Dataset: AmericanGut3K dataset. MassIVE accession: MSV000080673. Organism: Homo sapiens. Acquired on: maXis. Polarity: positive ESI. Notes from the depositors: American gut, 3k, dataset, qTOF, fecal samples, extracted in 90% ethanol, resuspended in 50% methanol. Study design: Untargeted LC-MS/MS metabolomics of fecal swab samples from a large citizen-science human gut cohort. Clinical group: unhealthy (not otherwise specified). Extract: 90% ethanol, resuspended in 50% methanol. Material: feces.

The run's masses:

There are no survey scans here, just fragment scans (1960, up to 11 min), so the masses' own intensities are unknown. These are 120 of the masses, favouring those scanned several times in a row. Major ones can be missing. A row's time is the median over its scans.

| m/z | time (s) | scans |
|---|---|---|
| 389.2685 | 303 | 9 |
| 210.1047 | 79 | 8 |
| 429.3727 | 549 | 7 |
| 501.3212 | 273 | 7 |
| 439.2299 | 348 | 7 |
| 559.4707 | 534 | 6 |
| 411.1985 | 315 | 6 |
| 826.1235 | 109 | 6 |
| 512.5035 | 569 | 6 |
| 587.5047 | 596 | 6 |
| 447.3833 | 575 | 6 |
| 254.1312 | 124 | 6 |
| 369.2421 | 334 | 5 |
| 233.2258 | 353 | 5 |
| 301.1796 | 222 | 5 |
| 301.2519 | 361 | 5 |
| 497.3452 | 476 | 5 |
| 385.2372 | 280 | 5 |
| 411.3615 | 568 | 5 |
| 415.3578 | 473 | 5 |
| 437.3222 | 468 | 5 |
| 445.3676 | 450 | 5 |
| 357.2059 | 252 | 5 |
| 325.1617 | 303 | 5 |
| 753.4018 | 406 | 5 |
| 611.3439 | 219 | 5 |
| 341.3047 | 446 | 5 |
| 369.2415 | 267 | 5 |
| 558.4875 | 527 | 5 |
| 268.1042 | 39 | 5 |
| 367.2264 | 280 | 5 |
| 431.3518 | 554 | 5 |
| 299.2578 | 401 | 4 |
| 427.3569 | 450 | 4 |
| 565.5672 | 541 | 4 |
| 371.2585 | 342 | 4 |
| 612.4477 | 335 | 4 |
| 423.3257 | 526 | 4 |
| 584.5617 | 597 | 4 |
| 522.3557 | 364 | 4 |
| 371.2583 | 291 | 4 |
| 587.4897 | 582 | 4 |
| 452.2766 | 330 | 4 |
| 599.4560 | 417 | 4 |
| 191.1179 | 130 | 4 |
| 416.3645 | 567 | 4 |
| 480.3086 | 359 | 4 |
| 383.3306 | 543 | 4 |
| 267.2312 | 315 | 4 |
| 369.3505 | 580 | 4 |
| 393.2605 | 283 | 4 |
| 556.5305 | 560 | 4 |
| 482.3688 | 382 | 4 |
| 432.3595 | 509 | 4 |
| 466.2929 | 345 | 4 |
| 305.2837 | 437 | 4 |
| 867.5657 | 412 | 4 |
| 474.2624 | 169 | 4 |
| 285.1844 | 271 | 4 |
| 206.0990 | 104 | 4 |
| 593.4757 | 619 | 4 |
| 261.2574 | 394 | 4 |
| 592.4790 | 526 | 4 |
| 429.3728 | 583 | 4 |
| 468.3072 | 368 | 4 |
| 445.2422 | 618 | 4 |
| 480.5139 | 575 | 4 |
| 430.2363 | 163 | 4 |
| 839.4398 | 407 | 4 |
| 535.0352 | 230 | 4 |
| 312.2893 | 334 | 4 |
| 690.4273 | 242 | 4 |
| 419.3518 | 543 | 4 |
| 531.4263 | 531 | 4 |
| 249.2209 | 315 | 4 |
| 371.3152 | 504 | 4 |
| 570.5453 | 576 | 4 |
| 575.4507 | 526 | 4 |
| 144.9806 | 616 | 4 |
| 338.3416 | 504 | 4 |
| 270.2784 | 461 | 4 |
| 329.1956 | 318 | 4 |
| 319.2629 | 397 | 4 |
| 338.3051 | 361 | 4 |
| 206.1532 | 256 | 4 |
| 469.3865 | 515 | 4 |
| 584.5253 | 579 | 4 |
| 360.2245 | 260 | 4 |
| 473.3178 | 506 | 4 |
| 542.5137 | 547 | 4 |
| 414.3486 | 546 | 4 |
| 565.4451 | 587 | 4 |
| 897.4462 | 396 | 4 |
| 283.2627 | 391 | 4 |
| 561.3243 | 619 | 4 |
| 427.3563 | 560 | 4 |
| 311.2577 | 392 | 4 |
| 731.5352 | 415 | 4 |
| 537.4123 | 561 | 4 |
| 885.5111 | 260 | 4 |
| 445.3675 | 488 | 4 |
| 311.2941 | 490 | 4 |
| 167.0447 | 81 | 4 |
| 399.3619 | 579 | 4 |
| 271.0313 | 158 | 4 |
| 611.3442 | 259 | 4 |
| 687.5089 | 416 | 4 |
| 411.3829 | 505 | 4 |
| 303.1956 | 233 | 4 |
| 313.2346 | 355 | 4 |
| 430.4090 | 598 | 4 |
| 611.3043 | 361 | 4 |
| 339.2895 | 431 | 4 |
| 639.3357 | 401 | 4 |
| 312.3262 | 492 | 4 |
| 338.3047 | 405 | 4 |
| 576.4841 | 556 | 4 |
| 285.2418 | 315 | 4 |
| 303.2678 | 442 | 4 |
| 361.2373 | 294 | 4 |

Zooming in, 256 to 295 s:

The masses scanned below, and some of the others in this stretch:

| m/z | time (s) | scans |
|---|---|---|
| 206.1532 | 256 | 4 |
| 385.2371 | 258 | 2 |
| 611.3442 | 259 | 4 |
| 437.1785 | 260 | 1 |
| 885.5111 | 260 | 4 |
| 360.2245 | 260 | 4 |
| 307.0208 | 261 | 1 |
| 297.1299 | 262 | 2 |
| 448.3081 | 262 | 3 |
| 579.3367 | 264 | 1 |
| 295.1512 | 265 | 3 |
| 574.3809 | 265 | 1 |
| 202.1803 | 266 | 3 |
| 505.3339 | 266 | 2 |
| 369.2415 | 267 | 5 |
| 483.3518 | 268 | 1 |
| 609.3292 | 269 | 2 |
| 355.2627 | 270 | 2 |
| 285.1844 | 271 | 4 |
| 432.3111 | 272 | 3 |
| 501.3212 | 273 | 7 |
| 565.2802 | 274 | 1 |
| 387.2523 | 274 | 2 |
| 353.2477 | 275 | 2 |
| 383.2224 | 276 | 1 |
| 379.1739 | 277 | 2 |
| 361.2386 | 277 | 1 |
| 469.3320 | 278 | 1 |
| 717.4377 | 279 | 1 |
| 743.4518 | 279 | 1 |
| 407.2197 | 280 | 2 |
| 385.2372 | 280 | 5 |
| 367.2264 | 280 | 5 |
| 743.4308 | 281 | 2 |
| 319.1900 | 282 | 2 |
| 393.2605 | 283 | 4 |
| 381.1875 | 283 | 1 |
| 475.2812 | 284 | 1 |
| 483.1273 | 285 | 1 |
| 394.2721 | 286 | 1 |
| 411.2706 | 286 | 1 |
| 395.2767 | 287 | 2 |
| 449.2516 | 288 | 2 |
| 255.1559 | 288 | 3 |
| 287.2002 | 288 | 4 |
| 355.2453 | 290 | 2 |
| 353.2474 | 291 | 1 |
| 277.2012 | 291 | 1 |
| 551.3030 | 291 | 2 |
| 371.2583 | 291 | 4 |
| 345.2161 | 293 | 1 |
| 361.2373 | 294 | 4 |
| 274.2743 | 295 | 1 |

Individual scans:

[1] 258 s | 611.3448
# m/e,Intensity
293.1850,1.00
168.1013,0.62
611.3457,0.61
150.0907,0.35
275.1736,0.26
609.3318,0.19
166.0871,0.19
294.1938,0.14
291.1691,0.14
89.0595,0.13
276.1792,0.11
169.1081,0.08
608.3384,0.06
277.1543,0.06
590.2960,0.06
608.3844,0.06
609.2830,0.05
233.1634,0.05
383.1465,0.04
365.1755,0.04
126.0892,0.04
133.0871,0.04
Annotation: Likely formula C33H46N4O7 ([M+H]+, ion C33H47N4O7+). This scan alone may not settle the call.
Peak assignments: 611.3457 precursor; 383.1465 C22H23O6+; 365.1755 C23H25O4+; 294.1938 C19H24N3+; 293.1850 C16H25N2O3+; 291.1691 C16H23N2O3+; 277.1543 C15H21N2O3+; 275.1736 C16H23N2O2+; 233.1634 C14H21N2O+; 169.1081 C7H13N4O+; 168.1013 C9H14NO2+; 150.0907 C9H12NO+

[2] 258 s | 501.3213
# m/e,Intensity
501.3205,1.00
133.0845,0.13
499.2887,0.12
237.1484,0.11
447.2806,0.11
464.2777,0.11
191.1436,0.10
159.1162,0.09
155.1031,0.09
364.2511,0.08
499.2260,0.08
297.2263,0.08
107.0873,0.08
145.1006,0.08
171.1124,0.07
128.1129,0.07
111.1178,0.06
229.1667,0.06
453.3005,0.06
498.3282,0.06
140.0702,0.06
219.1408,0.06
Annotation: Ion formula probably C30H45O6+. This scan alone may not settle the call.

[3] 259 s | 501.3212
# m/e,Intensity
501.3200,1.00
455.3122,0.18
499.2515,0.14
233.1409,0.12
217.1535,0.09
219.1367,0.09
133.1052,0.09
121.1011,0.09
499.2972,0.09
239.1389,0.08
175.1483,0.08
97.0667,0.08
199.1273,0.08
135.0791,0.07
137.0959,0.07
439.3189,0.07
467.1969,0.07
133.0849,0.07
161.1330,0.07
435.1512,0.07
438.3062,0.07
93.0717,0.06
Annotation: Ion formula probably C30H45O6+.

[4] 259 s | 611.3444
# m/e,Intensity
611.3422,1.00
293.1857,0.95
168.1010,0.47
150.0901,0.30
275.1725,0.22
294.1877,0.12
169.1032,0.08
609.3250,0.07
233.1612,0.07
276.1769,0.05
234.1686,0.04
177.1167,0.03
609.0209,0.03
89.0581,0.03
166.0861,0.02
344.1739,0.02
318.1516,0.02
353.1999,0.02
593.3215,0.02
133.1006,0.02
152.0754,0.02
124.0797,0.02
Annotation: Likely formula C33H46N4O7 ([M+H]+, ion C33H47N4O7+). Likely class: Tetrapyrroles and derivatives. This scan alone may not settle the call.
Peak assignments: 611.3422 precursor; 293.1857 C16H25N2O3+; 168.1010 C9H14NO2+; 150.0901 C9H12NO+

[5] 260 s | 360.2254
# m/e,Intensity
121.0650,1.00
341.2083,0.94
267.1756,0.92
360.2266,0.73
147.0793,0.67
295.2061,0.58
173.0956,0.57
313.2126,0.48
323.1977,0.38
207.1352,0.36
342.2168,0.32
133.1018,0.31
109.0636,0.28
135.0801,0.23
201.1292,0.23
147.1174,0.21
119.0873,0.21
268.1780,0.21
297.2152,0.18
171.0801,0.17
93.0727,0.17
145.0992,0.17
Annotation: Small ions: 121.0650 C8H9O+. Formula: undetermined. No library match.

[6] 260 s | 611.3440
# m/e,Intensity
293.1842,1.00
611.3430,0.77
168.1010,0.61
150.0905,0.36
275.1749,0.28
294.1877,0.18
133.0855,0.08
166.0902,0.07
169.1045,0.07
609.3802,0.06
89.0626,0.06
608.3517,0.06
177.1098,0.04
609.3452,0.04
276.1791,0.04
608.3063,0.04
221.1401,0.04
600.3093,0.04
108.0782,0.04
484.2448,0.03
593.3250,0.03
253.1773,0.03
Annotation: Likely formula C33H46N4O7 ([M+H]+, ion C33H47N4O7+). Likely class: Tetrapyrroles and derivatives. This scan alone may not settle the call.
Peak assignments: 611.3430 precursor; 293.1842 C16H25N2O3+; 275.1749 C16H23N2O2+; 168.1010 C9H14NO2+; 150.0905 C9H12NO+

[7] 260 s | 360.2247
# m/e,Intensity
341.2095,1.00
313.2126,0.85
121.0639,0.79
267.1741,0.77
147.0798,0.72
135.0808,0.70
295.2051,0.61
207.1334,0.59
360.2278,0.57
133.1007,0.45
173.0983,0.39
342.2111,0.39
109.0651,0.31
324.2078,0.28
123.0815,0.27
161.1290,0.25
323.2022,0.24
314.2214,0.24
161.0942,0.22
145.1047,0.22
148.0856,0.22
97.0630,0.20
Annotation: Small ions: 135.0808 C9H11O+, 133.1007 C10H13+, 109.0651 C7H9O+. Formula: undetermined. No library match.

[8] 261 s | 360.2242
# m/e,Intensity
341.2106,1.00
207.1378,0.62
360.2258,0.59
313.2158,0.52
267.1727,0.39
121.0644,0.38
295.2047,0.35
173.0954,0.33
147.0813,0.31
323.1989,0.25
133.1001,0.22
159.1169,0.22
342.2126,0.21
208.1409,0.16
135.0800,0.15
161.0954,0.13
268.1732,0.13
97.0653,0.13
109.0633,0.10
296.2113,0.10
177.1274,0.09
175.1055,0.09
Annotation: Small ions: 159.1169 C12H15+, 133.1001 C10H13+, 97.0653 C6H9O+. Formula: undetermined. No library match.

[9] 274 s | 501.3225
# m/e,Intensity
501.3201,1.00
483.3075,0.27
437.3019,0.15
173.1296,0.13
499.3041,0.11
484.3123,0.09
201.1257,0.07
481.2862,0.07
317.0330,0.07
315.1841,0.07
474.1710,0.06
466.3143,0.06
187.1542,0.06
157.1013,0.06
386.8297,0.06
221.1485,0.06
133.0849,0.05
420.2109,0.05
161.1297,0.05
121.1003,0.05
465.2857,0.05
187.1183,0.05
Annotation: Ion formula probably C30H45O6+.

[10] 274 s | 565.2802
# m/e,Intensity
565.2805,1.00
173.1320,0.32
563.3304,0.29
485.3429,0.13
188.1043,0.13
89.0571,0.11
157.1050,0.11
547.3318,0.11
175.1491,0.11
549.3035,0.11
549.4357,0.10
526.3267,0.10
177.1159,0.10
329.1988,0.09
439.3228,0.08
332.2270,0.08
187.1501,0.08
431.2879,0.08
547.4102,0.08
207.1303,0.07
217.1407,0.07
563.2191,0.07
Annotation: Small ions: 173.1320 C13H17+. Formula: undetermined. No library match.

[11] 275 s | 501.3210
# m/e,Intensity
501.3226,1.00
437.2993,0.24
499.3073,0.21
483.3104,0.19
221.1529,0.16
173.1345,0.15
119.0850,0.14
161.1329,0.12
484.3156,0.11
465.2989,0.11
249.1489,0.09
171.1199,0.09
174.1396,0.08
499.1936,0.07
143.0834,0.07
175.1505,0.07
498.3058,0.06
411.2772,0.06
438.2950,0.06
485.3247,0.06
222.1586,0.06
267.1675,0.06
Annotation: Ion formula probably C30H45O6+. This scan alone may not settle the call.

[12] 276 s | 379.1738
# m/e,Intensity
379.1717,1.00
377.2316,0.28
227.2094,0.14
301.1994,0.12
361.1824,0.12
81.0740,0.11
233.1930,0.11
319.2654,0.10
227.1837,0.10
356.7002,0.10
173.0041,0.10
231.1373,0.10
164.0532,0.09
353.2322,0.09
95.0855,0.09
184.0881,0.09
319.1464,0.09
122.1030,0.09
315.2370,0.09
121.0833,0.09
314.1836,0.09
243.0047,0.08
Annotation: Ion formula probably C20H27O7+. This scan alone may not settle the call.

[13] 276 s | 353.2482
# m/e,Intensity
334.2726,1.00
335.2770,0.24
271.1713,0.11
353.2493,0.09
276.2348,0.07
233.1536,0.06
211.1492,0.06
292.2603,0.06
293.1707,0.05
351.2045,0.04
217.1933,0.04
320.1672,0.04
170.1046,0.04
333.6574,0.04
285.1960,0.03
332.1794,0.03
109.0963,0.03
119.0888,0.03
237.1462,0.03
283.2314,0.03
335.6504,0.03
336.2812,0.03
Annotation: Ion formula probably C24H33O2+. This scan alone may not settle the call. Much of the strong signal is not assigned to this ion.

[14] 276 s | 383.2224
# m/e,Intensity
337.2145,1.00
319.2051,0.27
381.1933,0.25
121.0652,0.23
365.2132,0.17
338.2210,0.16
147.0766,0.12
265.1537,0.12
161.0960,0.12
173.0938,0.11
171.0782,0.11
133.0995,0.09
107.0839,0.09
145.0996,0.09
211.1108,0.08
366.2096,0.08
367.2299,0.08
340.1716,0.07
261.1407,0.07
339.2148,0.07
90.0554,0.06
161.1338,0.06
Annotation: Composition C24H31O4+; not identified further.
Peak assignments: 338.2210 C23H30O2+•; 337.2145 C23H29O2+ (CH2O2 lost); 319.2051 C23H27O+ (CH2O2 + H2O lost); 211.1108 C15H15O+; 161.0960 C11H13O+; 145.0996 C11H13+; 121.0652 C8H9O+

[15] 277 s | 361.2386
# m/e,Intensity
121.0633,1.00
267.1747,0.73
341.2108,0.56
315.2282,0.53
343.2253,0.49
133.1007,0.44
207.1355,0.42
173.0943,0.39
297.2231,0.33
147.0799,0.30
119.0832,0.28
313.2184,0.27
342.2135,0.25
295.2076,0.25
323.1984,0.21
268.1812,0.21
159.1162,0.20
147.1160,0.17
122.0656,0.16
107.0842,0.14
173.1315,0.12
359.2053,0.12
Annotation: Likely formula C22H32O4 ([M+H]+, ion C22H33O4+).
Peak assignments: 343.2253 C22H31O3+ (H2O lost); 268.1812 C19H24O+•; 267.1747 C19H23O+; 173.1315 C13H17+; 173.0943 C12H13O+; 159.1162 C12H15+; 147.1160 C11H15+; 147.0799 C10H11O+; 133.1007 C10H13+; 121.0633 C8H9O+; 107.0842 C8H11+

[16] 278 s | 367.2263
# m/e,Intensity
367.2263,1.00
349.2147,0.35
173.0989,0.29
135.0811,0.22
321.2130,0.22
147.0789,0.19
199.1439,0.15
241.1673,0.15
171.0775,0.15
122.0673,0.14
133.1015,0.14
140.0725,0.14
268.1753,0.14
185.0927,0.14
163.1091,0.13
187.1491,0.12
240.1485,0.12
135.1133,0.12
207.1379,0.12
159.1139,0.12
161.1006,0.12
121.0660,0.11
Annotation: Composition C24H31O3+; not identified further.

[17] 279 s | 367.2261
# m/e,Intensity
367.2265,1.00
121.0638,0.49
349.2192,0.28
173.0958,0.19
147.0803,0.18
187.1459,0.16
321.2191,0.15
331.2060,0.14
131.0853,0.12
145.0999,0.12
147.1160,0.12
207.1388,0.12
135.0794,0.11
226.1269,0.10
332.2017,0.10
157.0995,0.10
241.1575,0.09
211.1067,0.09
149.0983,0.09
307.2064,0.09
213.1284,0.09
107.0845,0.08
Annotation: Composition C24H31O3+; not identified further. Likely class: Steroids and steroid derivatives.
Peak assignments: 367.2265 precursor; 331.2060 C24H27O+ (2 H2O lost); 321.2191 C23H29O+ (CH2O2 lost); 307.2064 C22H27O+ (C2H4O2 lost); 241.1575 C17H21O+; 173.0958 C12H13O+; 147.1160 C11H15+; 147.0803 C10H11O+; 145.0999 C11H13+; 135.0794 C9H11O+; 131.0853 C10H11+; 121.0638 C8H9O+; 107.0845 C8H11+

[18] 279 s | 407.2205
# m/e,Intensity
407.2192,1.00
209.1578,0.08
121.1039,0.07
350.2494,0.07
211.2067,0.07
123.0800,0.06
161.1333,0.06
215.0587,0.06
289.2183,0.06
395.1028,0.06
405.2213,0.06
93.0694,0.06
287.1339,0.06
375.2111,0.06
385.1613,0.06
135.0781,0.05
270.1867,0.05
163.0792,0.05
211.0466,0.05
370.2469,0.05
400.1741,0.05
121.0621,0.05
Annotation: Composition C24H32NaO4+; not identified further. Another ion of the same compound would help confirm this.

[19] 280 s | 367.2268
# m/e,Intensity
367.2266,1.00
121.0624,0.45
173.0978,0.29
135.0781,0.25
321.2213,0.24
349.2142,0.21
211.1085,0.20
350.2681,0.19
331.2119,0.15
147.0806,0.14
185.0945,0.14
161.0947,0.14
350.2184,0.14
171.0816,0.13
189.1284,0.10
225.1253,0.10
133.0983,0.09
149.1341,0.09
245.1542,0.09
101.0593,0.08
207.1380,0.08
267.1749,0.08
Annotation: Composition C24H31O3+; not identified further.

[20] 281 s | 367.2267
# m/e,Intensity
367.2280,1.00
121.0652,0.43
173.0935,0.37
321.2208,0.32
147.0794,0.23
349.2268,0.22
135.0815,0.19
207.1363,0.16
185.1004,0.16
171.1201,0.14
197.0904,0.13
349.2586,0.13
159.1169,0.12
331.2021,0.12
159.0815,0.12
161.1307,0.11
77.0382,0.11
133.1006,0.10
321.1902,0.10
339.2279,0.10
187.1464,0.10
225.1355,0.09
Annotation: Composition C24H31O3+; not identified further. This scan alone may not settle the call.

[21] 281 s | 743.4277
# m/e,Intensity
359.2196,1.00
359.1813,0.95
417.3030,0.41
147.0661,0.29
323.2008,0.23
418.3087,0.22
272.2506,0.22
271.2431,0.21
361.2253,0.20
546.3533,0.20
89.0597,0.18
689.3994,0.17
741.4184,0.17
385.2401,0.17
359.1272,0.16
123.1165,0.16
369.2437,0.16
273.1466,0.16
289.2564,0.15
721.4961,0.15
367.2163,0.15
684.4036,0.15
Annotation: Small ions: 123.1165 C9H15+, 89.0597 C4H9O2+. Commonly read as 89.0597 (polyethylene glycol unit), though other structures fit. Formula: undetermined. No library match.

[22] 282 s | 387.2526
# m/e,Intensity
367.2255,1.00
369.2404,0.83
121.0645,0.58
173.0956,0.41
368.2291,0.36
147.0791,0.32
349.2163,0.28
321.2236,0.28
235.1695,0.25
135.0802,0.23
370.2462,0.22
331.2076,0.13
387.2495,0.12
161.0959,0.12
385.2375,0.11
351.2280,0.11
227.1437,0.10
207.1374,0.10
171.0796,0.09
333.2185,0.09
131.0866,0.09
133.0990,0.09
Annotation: Ion formula probably C24H35O4+. Likely class: Steroids and steroid derivatives.
Peak assignments: 387.2495 precursor; 369.2404 C24H33O3+ (H2O lost); 333.2185 C24H29O+ (3 H2O lost); 235.1695 C15H23O2+; 207.1374 C13H19O2+; 173.0956 C12H13O+; 171.0796 C12H11O+; 161.0959 C11H13O+; 147.0791 C10H11O+; 135.0802 C9H11O+; 121.0645 C8H9O+

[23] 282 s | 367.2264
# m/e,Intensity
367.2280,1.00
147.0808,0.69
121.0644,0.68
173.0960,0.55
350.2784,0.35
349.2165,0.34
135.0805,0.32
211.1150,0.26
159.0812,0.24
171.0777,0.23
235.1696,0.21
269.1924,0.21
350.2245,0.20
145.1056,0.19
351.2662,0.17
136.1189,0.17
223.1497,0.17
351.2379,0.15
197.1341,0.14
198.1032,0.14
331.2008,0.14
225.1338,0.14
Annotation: Composition C24H31O3+; not identified further.

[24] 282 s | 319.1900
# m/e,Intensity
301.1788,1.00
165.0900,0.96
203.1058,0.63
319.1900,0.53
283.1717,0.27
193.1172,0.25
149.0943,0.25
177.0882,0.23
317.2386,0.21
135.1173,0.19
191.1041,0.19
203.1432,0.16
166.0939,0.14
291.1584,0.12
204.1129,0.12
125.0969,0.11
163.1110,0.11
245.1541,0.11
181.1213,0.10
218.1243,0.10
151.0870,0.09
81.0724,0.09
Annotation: Likely formula C19H26O4 ([M+H]+, ion C19H27O4+).
Peak assignments: 319.1900 precursor; 301.1788 C19H25O3+ (H2O lost); 291.1584 C17H23O4+ (C2H4 lost); 245.1541 C16H21O2+ (C3H6O2 lost); 204.1129 C13H16O2+•; 203.1432 C14H19O+; 203.1058 C13H15O2+; 181.1213 C11H17O2+; 165.0900 C10H13O2+; 163.1110 C11H15O+; 135.1173 C10H15+

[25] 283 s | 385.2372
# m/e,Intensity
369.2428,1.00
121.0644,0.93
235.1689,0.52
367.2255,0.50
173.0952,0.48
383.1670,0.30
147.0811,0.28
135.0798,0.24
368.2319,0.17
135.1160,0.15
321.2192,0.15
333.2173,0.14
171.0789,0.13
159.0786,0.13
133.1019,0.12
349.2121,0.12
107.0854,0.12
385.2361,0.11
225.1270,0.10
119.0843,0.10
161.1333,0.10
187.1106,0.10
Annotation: Composition C24H33O4+; not identified further. Likely class: Steroids and steroid derivatives.
Candidates, with the chance of each: CC(C=CC(=O)O)C1CCC2C3CCC4=CC(=O)C=CC4(C)C3CC(O)C12C as [M+H]+ 0.19; CC12C=CC(=O)C=C1CCC1C2CCC2(C)C1C1CCC1C2(O)CCC(=O)O as [M+H]+ 0.07; CC(CCC(=O)O)C1CCC2C3CC(O)C4=CC(=O)C=CC4(C)C3CC(O)C12C as [M+H-H2O]+ (in silico) 0.05; 7alpha,12alpha-Dihydroxy-3-oxochola-1,4-dien-24-oic Acid, CC(CCC(=O)O)C1CCC2C3C(O)CC4=CC(=O)C=CC4(C)C3CC(O)C12C as [M+H-H2O]+ 0.03; other 0.66
Peak assignments: 385.2361 precursor; 368.2319 C24H32O3+•; 367.2255 C24H31O3+ (H2O lost); 321.2192 C23H29O+ (CH2O2 + H2O lost); 235.1689 C15H23O2+; 225.1270 C16H17O+; 187.1106 C13H15O+; 173.0952 C12H13O+; 171.0789 C12H11O+; 135.1160 C10H15+; 135.0798 C9H11O+; 121.0644 C8H9O+; 119.0843 C9H11+; 107.0854 C8H11+

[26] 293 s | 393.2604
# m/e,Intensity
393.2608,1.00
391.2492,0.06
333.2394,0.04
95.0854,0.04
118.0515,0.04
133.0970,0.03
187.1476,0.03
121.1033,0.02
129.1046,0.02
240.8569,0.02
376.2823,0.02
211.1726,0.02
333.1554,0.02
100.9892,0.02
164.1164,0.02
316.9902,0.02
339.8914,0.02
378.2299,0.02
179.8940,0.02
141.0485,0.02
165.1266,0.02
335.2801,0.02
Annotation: Precursor loses C2H4O2 to 333.2394. Small ions: 95.0854 C7H11+. Formula: undetermined. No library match.

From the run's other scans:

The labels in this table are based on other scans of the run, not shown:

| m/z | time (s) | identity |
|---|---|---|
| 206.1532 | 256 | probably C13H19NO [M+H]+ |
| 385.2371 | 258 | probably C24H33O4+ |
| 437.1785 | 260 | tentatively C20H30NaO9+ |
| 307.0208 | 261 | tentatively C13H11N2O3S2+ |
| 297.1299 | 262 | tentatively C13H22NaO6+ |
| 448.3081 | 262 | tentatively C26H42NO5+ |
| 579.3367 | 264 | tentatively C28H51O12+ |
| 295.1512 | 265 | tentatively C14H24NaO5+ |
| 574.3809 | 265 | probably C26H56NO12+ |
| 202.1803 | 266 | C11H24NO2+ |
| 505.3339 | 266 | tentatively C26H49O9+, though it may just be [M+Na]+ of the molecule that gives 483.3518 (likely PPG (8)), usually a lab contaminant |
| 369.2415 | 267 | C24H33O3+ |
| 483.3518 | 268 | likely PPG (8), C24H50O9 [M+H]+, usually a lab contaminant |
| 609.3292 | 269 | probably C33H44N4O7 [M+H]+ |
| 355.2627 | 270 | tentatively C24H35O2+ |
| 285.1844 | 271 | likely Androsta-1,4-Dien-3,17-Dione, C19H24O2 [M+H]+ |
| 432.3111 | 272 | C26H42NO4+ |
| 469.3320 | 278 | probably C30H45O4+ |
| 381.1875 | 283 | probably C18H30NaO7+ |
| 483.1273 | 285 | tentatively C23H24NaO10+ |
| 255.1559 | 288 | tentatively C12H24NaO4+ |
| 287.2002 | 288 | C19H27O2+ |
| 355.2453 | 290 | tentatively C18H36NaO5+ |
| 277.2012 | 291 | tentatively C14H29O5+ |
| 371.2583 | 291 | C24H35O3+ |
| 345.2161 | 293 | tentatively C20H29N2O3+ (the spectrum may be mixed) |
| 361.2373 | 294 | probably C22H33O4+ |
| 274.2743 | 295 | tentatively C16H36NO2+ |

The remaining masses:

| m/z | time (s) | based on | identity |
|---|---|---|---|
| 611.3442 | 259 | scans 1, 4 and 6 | probably C33H46N4O7 [M+H]+ |
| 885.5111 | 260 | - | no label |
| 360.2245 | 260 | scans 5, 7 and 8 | no label |
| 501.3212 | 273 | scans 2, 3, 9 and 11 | tentatively C30H45O6+ |
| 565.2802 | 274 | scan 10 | no label |
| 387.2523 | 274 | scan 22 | tentatively C24H35O4+ |
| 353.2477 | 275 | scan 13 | tentatively C24H33O2+ (the spectrum may be mixed) |
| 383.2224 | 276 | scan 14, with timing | C24H31O4+, though it may just be [M+Na]+ of the molecule that gives 361.2386 (C22H32O4) |
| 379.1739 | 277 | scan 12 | tentatively C20H27O7+ |
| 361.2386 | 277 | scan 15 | probably C22H32O4 [M+H]+ |
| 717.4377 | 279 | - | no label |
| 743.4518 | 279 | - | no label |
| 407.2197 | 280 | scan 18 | probably C24H32NaO4+ |
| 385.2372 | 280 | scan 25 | C24H33O4+ |
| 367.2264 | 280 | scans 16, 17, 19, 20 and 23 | probably C24H31O3+ |
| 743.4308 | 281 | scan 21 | no label |
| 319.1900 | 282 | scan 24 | probably C19H26O4 [M+H]+ |
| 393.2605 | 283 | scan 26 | no label |
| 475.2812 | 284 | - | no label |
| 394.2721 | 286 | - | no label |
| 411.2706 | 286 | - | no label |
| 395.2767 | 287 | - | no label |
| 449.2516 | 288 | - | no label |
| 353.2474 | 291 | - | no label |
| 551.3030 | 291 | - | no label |